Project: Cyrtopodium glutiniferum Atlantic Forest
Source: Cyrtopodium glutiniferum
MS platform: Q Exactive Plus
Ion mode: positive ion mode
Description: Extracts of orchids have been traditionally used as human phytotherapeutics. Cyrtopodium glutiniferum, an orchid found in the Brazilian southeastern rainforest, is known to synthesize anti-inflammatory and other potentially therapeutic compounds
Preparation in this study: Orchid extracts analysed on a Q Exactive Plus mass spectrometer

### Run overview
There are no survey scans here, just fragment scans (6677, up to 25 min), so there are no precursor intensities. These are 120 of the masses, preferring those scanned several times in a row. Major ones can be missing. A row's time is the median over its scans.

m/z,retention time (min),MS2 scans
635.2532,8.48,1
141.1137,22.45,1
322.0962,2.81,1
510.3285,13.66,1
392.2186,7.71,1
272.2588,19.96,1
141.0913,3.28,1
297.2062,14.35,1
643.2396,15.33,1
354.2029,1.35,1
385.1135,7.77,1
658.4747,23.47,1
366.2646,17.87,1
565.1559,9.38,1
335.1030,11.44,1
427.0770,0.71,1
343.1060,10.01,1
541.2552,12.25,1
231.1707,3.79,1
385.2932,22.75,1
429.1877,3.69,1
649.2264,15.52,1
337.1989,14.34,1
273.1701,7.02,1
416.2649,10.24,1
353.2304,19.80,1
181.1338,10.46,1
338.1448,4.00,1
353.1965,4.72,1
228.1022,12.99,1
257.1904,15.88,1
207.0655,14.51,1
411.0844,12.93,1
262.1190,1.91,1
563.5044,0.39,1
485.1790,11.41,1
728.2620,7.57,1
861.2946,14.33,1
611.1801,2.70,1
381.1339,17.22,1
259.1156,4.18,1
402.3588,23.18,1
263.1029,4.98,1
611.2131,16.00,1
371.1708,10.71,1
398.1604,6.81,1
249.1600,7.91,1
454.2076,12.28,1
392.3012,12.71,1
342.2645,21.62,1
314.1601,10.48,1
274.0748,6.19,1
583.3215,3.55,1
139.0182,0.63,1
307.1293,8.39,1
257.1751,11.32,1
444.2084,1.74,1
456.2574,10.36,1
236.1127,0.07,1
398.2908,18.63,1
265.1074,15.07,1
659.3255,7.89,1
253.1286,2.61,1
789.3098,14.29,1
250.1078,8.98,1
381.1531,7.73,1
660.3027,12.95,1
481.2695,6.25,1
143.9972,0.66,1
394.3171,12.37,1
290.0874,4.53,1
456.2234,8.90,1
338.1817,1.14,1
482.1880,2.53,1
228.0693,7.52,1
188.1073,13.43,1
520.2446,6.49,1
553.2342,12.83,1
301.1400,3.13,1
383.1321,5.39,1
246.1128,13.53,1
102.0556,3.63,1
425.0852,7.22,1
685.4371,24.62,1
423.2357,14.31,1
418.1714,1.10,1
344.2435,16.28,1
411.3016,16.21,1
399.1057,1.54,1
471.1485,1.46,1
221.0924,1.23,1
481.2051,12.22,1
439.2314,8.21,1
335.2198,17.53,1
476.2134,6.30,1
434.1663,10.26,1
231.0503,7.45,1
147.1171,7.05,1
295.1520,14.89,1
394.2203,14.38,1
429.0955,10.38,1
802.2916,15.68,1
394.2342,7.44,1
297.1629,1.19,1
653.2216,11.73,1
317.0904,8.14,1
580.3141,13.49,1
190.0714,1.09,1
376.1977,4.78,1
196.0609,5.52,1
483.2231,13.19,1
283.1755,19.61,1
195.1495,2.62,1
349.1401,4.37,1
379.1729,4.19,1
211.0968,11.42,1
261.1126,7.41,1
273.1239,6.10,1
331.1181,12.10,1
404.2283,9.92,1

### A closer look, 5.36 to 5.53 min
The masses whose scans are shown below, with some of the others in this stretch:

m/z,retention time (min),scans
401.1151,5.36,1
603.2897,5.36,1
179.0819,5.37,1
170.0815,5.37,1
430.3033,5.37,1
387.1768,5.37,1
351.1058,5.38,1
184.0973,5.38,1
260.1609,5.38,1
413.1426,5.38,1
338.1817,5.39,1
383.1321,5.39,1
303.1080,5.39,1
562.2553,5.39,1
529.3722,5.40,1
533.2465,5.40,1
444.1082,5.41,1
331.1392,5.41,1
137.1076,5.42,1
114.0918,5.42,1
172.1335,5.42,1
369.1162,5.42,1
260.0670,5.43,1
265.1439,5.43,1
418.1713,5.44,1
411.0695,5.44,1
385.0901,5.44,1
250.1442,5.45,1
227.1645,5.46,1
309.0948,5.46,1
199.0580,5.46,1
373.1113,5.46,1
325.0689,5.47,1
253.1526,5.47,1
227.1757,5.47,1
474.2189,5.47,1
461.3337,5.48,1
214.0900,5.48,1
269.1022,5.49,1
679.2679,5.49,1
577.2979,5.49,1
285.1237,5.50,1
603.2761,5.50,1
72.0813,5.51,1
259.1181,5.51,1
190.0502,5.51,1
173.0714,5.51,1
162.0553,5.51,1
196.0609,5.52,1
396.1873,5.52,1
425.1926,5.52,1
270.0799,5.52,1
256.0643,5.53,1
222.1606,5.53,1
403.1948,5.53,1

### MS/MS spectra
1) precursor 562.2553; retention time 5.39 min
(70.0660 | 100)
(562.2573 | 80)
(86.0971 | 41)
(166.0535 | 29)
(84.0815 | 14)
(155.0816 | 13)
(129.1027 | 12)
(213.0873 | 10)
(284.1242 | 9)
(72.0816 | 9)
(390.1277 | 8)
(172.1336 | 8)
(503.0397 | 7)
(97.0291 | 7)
Best ion formula, uncertain: C23H40N5O9S+. The call may need more than this one scan. (p = 0.61).
Peak formulas, by exact mass: 70.0660 = C4H8N+; 72.0816 = C4H10N+; 84.0815 = C5H10N+; 86.0971 = C5H12N+; 97.0291 = C5H5O2+; 129.1027 = C6H13N2O+; 155.0816 = C7H11N2O2+; 172.1336 = C9H18NO2+; 213.0873 = C9H13N2O4+; 390.1277 = C13H20N5O9+; 562.2573 = C23H40N5O9S+ (precursor)

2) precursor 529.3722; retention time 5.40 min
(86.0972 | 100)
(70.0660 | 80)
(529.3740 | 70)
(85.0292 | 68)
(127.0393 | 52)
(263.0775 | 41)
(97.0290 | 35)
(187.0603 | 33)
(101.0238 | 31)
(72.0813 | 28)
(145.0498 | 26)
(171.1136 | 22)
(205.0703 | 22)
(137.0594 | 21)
Small ions: 171.1136 C8H15N2O2+, 127.0393 C6H7O3+, 101.0238 C4H5O3+, 97.0290 C5H5O2+, 86.0972 C5H12N+, 85.0292 C4H5O2+, 72.0813 C4H10N+, 70.0660 C4H8N+. Formula: undetermined. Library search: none.

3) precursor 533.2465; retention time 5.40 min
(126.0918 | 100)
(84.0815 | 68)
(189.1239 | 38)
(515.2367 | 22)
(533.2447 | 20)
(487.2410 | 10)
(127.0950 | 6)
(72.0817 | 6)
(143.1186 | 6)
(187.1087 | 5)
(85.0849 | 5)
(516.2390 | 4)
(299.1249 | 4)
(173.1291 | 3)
C22H37N4O11+; most likely C22H36N4O11 as [M+H]+. No structure assigned. (p = 0.88). Likely class: Carboxylic acids and derivatives.
Peak formulas, by exact mass: 72.0817 = C4H10N+; 84.0815 = C5H10N+; 126.0918 = C7H12NO+; 143.1186 = C7H15N2O+; 187.1087 = C8H15N2O3+; 189.1239 = C8H17N2O3+; 487.2410 = C21H35N4O9+; 515.2367 = C22H35N4O10+; 533.2447 = C22H37N4O11+ (precursor)

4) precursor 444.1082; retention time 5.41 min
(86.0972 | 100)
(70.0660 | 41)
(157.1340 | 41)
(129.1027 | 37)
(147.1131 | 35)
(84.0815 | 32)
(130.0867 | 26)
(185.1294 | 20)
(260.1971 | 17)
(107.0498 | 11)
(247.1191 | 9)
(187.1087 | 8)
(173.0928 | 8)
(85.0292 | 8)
Tentative formulas, best first: C17H22N3O9S+ 0.73. Top candidate: [M+H]+ of C17H21N3O9S. Under C17H22N3O9S+: fragments: 247.1191 C11H19O6+, 187.1087 C8H15N2O3+, 185.1294 C9H17N2O2+, 173.0928 C7H13N2O3+, 157.1340 C8H17N2O+, 147.1131 C6H15N2O2+, 130.0867 C6H12NO2+, 129.1027 C6H13N2O+, 107.0498 C7H7O+, 86.0972 C5H12N+, 85.0292 C4H5O2+, 84.0815 C5H10N+, 70.0660 C4H8N+. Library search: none.

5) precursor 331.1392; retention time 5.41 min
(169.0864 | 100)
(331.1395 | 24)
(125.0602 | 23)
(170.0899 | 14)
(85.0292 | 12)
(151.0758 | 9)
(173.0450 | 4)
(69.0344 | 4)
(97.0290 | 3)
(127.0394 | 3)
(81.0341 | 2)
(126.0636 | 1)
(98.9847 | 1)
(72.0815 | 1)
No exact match. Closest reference: 2-(3-hydroxy-5-methoxyphenoxy)-6-(hydroxymethyl)oxane-3,4,5-triol, COc1cc(O)cc(OC2OC(CO)C(O)C(O)C2O)c1 ([M+H]+ 303.1074), shifted by +28.0313 (+C2H4). Formula C15H22O8, [M+H]+. Treat the relationship as a lead only.
Peak formulas, by exact mass: 81.0341 = C5H5O+; 85.0292 = C4H5O2+; 127.0394 = C6H7O3+; 151.0758 = C9H11O2+; 169.0864 = C9H13O3+; 331.1395 = C15H23O8+ (precursor)

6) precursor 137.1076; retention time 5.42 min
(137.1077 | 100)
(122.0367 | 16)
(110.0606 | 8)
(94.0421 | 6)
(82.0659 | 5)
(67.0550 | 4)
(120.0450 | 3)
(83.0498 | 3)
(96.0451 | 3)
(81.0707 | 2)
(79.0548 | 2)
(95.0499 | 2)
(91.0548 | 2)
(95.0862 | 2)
Best ion formula, uncertain: C8H13N2+. The call may need more than this one scan.

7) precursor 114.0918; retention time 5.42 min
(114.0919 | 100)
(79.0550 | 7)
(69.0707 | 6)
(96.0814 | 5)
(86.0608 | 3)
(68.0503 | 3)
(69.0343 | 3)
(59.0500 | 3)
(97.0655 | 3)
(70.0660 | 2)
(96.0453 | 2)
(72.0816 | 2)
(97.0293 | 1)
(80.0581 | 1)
Ion formula C6H12NO+; adduct and structure open. (p = 1.00).
Peak formulas, by exact mass: 59.0500 = C3H7O+; 68.0503 = C4H6N+; 69.0343 = C4H5O+; 69.0707 = C5H9+; 70.0660 = C4H8N+; 72.0816 = C4H10N+; 79.0550 = C6H7+; 86.0608 = C4H8NO+; 96.0814 = C6H10N+; 97.0655 = C6H9O+; 114.0919 = C6H12NO+ (precursor)

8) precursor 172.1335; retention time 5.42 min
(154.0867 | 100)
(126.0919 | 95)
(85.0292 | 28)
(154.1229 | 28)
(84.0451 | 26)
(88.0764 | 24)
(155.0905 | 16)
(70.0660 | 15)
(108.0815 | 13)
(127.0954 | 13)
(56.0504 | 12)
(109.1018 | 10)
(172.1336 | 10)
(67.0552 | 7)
C9H18NO2+; most likely C9H17NO2 as [M+H]+. No structure assigned. (p = 0.78).
Peak formulas, by exact mass: 56.0504 = C3H6N+; 67.0552 = C5H7+; 70.0660 = C4H8N+; 84.0451 = C4H6NO+; 85.0292 = C4H5O2+; 88.0764 = C4H10NO+; 108.0815 = C7H10N+; 109.1018 = C8H13+; 126.0919 = C7H12NO+; 154.1229 = C9H16NO+; 172.1336 = C9H18NO2+ (precursor)

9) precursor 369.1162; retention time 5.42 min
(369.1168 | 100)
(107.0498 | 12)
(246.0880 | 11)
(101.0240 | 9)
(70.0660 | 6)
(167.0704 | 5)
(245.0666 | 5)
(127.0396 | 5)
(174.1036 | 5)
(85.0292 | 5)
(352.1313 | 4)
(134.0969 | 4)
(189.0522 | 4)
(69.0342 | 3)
Mass differences fit C6H12O6 to 189.0522. Small ions: 174.1036 C10H12N3+, 134.0969 C9H12N+, 127.0396 C6H7O3+, 107.0498 C7H7O+, 101.0240 C4H5O3+, 85.0292 C4H5O2+, 70.0660 C4H8N+, 69.0342 C4H5O+. Tentative formulas, best first: C13H17N6O7+ 0.38. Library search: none.

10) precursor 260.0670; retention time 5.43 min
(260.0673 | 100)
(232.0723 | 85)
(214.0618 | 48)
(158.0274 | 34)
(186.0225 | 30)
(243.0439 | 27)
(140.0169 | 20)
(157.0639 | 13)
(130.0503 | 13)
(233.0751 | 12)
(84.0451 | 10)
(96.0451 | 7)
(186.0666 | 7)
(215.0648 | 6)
C12H10N3O4+; most likely C12H9N3O4 as [M+H]+. No structure assigned. (p = 0.83).
Peak formulas, by exact mass: 84.0451 = C4H6NO+; 96.0451 = C5H6NO+; 157.0639 = C9H7N3+•; 186.0666 = C10H8N3O+; 214.0618 = C11H8N3O2+; 232.0723 = C11H10N3O3+; 260.0673 = C12H10N3O4+ (precursor)

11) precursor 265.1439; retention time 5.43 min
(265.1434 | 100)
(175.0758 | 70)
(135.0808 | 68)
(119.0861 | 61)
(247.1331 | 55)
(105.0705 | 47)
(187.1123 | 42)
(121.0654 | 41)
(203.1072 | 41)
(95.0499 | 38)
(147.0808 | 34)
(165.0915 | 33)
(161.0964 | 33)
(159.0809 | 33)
Ion formula C15H21O4+; adduct and structure open. (p = 1.00).
Peak formulas, by exact mass: 95.0499 = C6H7O+; 105.0705 = C8H9+; 119.0861 = C9H11+; 121.0654 = C8H9O+; 135.0808 = C9H11O+; 147.0808 = C10H11O+; 159.0809 = C11H11O+; 161.0964 = C11H13O+; 165.0915 = C10H13O2+; 175.0758 = C11H11O2+; 187.1123 = C13H15O+; 203.1072 = C13H15O2+; 265.1434 = C15H21O4+ (precursor)

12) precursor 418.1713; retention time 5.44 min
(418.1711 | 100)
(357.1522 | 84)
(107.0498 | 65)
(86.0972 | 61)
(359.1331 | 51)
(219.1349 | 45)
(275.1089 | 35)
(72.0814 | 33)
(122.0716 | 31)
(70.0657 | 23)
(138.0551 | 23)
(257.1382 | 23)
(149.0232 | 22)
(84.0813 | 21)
Small ions: 122.0716 C6H8N3+, 107.0498 C7H7O+, 86.0972 C5H12N+, 84.0813 C5H10N+, 72.0814 C4H10N+, 70.0657 C4H8N+. Formula: undetermined. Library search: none.

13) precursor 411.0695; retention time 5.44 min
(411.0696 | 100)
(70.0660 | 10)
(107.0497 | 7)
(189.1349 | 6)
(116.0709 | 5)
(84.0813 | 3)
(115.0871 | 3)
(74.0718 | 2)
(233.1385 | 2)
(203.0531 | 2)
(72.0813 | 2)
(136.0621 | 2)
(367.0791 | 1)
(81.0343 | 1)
Small ions: 136.0621 C5H6N5+, 116.0709 C5H10NO2+, 115.0871 C5H11N2O+, 107.0497 C7H7O+, 84.0813 C5H10N+, 81.0343 C5H5O+, 74.0718 C2H8N3+, 72.0813 C4H10N+, 70.0660 C4H8N+. Formula: undetermined. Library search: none.

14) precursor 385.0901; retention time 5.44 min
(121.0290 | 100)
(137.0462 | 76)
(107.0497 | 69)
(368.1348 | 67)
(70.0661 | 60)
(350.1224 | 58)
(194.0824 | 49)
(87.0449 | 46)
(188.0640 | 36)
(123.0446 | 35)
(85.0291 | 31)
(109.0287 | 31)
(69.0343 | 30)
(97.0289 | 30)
Small ions: 137.0462 C5H5N4O+, 123.0446 C7H7O2+, 109.0287 C6H5O2+, 107.0497 C7H7O+, 97.0289 C5H5O2+, 87.0449 C4H7O2+, 85.0291 C4H5O2+, 69.0343 C4H5O+. Tentative formulas, best first: C16H13N6O6+ 0.24. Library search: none.

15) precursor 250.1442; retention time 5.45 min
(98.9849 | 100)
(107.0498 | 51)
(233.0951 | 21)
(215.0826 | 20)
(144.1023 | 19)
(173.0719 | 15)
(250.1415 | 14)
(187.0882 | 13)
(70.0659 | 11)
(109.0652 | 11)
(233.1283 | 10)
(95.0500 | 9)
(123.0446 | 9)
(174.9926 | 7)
Best ion formula, uncertain: C14H20NO3+. Some main peaks are unassigned, so the spectrum may be mixed.

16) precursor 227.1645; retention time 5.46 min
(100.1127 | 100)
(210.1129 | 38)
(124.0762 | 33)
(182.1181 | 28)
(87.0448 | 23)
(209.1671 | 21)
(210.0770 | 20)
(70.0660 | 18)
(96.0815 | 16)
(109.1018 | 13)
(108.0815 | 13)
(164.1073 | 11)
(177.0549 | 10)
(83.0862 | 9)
Small ions: 109.1018 C8H13+, 87.0448 C4H7O2+, 83.0862 C6H11+. Formula: undetermined. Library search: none.

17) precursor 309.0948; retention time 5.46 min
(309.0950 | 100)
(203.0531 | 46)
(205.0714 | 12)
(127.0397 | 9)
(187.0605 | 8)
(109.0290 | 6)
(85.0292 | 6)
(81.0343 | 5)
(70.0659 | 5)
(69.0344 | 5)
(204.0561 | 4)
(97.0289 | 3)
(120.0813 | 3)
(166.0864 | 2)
Small ions: 127.0397 C6H7O3+, 120.0813 C8H10N+, 109.0290 C6H5O2+, 97.0289 C5H5O2+, 85.0292 C4H5O2+, 81.0343 C5H5O+, 70.0659 C4H8N+. Formula: undetermined. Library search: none.

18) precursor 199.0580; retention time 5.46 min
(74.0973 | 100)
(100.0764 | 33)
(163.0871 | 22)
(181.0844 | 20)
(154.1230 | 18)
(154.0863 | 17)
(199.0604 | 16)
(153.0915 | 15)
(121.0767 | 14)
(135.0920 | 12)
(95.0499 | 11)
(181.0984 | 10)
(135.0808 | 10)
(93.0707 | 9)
Formula: undetermined. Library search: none.

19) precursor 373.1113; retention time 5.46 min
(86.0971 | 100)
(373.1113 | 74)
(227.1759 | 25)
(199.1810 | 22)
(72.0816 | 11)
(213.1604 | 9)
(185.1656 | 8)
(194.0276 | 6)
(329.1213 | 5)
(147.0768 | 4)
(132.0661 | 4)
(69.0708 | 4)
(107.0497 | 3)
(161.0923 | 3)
Small ions: 86.0971 C5H12N+, 72.0816 C4H10N+. Formula: undetermined. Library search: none.

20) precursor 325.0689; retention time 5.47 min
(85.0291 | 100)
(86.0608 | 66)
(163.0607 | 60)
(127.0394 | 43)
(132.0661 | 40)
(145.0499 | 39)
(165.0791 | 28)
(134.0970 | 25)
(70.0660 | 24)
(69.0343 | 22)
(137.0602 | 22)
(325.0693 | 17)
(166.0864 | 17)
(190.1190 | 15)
Small ions: 163.0607 C6H11O5+, 134.0970 C9H12N+, 132.0661 C5H10NO3+, 127.0394 C6H7O3+, 86.0608 C4H8NO+, 85.0291 C4H5O2+, 70.0660 C4H8N+, 69.0343 C4H5O+. Formula: undetermined. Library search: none.

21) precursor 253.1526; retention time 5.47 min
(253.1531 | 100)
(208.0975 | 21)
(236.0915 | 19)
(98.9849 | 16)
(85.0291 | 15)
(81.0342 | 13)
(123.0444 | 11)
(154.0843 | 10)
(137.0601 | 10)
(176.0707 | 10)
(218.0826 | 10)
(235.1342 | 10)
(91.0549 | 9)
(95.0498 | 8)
Small ions: 85.0291 C4H5O2+. Formula: undetermined. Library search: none.

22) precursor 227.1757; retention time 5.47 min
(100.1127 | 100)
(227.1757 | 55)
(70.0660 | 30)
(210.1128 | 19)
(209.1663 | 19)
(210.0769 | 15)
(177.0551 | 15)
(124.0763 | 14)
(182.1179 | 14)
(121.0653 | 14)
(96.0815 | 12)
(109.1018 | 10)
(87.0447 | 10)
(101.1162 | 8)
Best ion formula, uncertain: C12H23N2O2+. (p = 0.81).
Peak formulas, by exact mass: 70.0660 = C4H8N+; 87.0447 = C4H7O2+; 96.0815 = C6H10N+; 100.1127 = C6H14N+; 109.1018 = C8H13+; 121.0653 = C8H9O+; 124.0763 = C7H10NO+; 182.1179 = C10H16NO2+; 209.1663 = C12H21N2O+; 227.1757 = C12H23N2O2+ (precursor)

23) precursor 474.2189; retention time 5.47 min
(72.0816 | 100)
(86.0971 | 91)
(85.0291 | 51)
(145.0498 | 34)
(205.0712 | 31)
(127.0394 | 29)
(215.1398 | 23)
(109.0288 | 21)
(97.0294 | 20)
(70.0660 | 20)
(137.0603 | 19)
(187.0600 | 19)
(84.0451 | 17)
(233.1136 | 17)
Ion formula C18H36NO13+; adduct and structure open. (p = 0.99).
Peak formulas, by exact mass: 85.0291 = C4H5O2+; 97.0294 = C5H5O2+; 109.0288 = C6H5O2+; 127.0394 = C6H7O3+; 137.0603 = C8H9O2+; 145.0498 = C6H9O4+; 205.0712 = C8H13O6+

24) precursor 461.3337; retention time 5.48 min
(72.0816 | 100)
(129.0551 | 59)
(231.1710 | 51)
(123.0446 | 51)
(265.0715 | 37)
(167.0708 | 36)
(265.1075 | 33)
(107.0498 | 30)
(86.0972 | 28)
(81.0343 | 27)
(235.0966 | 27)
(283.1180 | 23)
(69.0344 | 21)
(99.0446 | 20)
Possibly a dimer of the ion at 231.1710. Small ions: 129.0551 C6H9O3+, 123.0446 C7H7O2+, 107.0498 C7H7O+, 99.0446 C5H7O2+, 86.0972 C5H12N+, 81.0343 C5H5O+, 72.0816 C4H10N+, 69.0344 C4H5O+. Tentative formulas, best first: C22H45N4O6+ 0.10. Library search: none.

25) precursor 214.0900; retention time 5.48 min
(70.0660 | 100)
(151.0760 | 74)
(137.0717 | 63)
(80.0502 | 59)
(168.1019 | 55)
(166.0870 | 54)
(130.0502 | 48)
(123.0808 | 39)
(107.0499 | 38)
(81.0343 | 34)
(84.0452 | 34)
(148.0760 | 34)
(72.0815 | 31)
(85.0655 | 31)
Best ion formula, uncertain: C10H16NO2S+. (p = 0.65).
Peak formulas, by exact mass: 70.0660 = C4H8N+; 72.0815 = C4H10N+; 80.0502 = C5H6N+; 81.0343 = C5H5O+; 84.0452 = C4H6NO+; 85.0655 = C5H9O+; 107.0499 = C7H7O+; 123.0808 = C8H11O+; 148.0760 = C9H10NO+; 151.0760 = C9H11O2+; 166.0870 = C9H12NO2+; 168.1019 = C9H14NO2+

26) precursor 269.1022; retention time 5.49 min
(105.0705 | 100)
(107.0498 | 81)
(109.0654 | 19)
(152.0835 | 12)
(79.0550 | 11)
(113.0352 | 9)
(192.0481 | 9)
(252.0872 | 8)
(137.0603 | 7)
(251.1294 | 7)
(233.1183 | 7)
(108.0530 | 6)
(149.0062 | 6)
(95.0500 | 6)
Ion formula C13H17O6+; adduct and structure open. (p = 0.96).
Peak formulas, by exact mass: 79.0550 = C6H7+; 95.0500 = C6H7O+; 105.0705 = C8H9+; 107.0498 = C7H7O+; 109.0654 = C7H9O+; 137.0603 = C8H9O2+; 152.0835 = C9H12O2+•

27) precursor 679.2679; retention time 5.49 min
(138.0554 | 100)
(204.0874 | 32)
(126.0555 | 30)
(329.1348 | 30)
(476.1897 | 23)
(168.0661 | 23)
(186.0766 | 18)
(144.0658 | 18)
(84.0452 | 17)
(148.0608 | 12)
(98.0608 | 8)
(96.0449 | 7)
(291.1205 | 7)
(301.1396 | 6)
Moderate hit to (NAG)(anNAM)-Ae, CC(=O)NC1C(OC2C3COC(O3)C(NC(C)=O)C2OC(C)C(=O)NC(C)C(=O)NC(CCC(=O)O)C(=O)O)OC(CO)C(O)C1O; C27H42N4O16 as [M+H]+. The formula is firmer than the structure. (Organic acids and derivatives > Carboxylic acids and derivatives).
Peak formulas, by exact mass: 84.0452 = C4H6NO+; 96.0449 = C5H6NO+; 98.0608 = C5H8NO+; 126.0555 = C6H8NO2+; 138.0554 = C7H8NO2+; 144.0658 = C6H10NO3+; 148.0608 = C5H10NO4+; 168.0661 = C8H10NO3+; 186.0766 = C8H12NO4+; 204.0874 = C8H14NO5+; 291.1205 = C11H19N2O7+

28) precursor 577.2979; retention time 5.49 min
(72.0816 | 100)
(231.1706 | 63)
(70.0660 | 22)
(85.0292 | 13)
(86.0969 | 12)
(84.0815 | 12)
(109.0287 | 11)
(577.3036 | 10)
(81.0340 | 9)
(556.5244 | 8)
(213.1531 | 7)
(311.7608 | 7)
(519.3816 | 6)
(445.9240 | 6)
Small ions: 109.0287 C6H5O2+, 86.0969 C5H12N+, 85.0292 C4H5O2+, 84.0815 C5H10N+, 81.0340 C5H5O+, 72.0816 C4H10N+, 70.0660 C4H8N+. Formula: undetermined. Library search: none.

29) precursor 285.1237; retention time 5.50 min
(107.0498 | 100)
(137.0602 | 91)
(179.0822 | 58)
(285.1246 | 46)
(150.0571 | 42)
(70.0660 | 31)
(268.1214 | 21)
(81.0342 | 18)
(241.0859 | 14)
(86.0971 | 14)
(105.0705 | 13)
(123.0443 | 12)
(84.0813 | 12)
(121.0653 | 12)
Ion formula C16H17N2O3+; adduct and structure open. (p = 0.99).
Peak formulas, by exact mass: 70.0660 = C4H8N+; 81.0342 = C5H5O+; 84.0813 = C5H10N+; 105.0705 = C8H9+; 107.0498 = C7H7O+; 121.0653 = C8H9O+; 123.0443 = C7H7O2+; 137.0602 = C8H9O2+; 179.0822 = C9H11N2O2+; 268.1214 = C16H16N2O2+•; 285.1246 = C16H17N2O3+ (precursor)

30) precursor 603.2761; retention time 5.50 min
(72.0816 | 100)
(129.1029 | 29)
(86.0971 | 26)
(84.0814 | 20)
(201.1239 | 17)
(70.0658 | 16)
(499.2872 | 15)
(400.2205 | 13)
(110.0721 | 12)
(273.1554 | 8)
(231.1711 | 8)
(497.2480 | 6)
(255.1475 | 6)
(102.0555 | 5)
Small ions: 129.1029 C6H13N2O+, 110.0721 C5H8N3+, 102.0555 C4H8NO2+, 86.0971 C5H12N+, 84.0814 C5H10N+, 72.0816 C4H10N+, 70.0658 C4H8N+. Formula: undetermined. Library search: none.

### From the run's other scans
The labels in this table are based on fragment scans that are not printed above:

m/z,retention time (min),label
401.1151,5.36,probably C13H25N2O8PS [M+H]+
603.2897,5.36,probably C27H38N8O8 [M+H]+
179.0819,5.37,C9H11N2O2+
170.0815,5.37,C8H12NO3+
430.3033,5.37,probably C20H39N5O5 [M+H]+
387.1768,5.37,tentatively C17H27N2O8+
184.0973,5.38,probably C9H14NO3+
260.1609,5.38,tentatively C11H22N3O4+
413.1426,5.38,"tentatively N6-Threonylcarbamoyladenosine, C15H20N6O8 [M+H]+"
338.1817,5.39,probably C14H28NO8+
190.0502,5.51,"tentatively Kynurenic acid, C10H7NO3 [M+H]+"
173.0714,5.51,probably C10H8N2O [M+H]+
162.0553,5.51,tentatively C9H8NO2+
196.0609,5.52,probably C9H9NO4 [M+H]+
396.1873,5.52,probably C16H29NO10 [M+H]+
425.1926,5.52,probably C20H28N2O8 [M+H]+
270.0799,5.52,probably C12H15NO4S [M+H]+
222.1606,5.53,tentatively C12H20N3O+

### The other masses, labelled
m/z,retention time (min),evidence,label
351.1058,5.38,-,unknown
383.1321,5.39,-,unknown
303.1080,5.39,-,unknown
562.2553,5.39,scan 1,tentatively C23H40N5O9S+
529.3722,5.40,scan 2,unknown
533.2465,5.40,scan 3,probably C22H36N4O11 [M+H]+
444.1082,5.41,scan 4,unknown
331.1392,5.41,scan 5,probably C15H22O8 [M+H]+
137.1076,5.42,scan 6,tentatively C8H13N2+
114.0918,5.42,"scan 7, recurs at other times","C6H12NO+ (perhaps background, or a peak's tail)"
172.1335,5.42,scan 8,probably C9H17NO2 [M+H]+
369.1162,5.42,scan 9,unknown
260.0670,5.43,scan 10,probably C12H9N3O4 [M+H]+
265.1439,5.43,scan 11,C15H21O4+
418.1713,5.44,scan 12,unknown
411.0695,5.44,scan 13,unknown
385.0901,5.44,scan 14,unknown
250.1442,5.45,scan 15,tentatively C14H20NO3+ (the spectrum may be mixed)
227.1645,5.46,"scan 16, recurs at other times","unknown (perhaps background, or a peak's tail)"
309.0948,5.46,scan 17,unknown
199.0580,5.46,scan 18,unknown
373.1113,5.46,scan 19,unknown
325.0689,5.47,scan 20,unknown
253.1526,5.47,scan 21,unknown
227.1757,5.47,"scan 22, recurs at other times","tentatively C12H23N2O2+ (perhaps background, or a peak's tail)"
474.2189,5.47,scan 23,C18H36NO13+
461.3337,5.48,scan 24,unknown
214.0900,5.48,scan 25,tentatively C10H16NO2S+
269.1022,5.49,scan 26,C13H17O6+
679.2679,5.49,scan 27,"tentatively (NAG)(anNAM)-Ae or an isomer, C27H42N4O16 [M+H]+"
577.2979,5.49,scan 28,unknown
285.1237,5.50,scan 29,C16H17N2O3+
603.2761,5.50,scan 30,unknown
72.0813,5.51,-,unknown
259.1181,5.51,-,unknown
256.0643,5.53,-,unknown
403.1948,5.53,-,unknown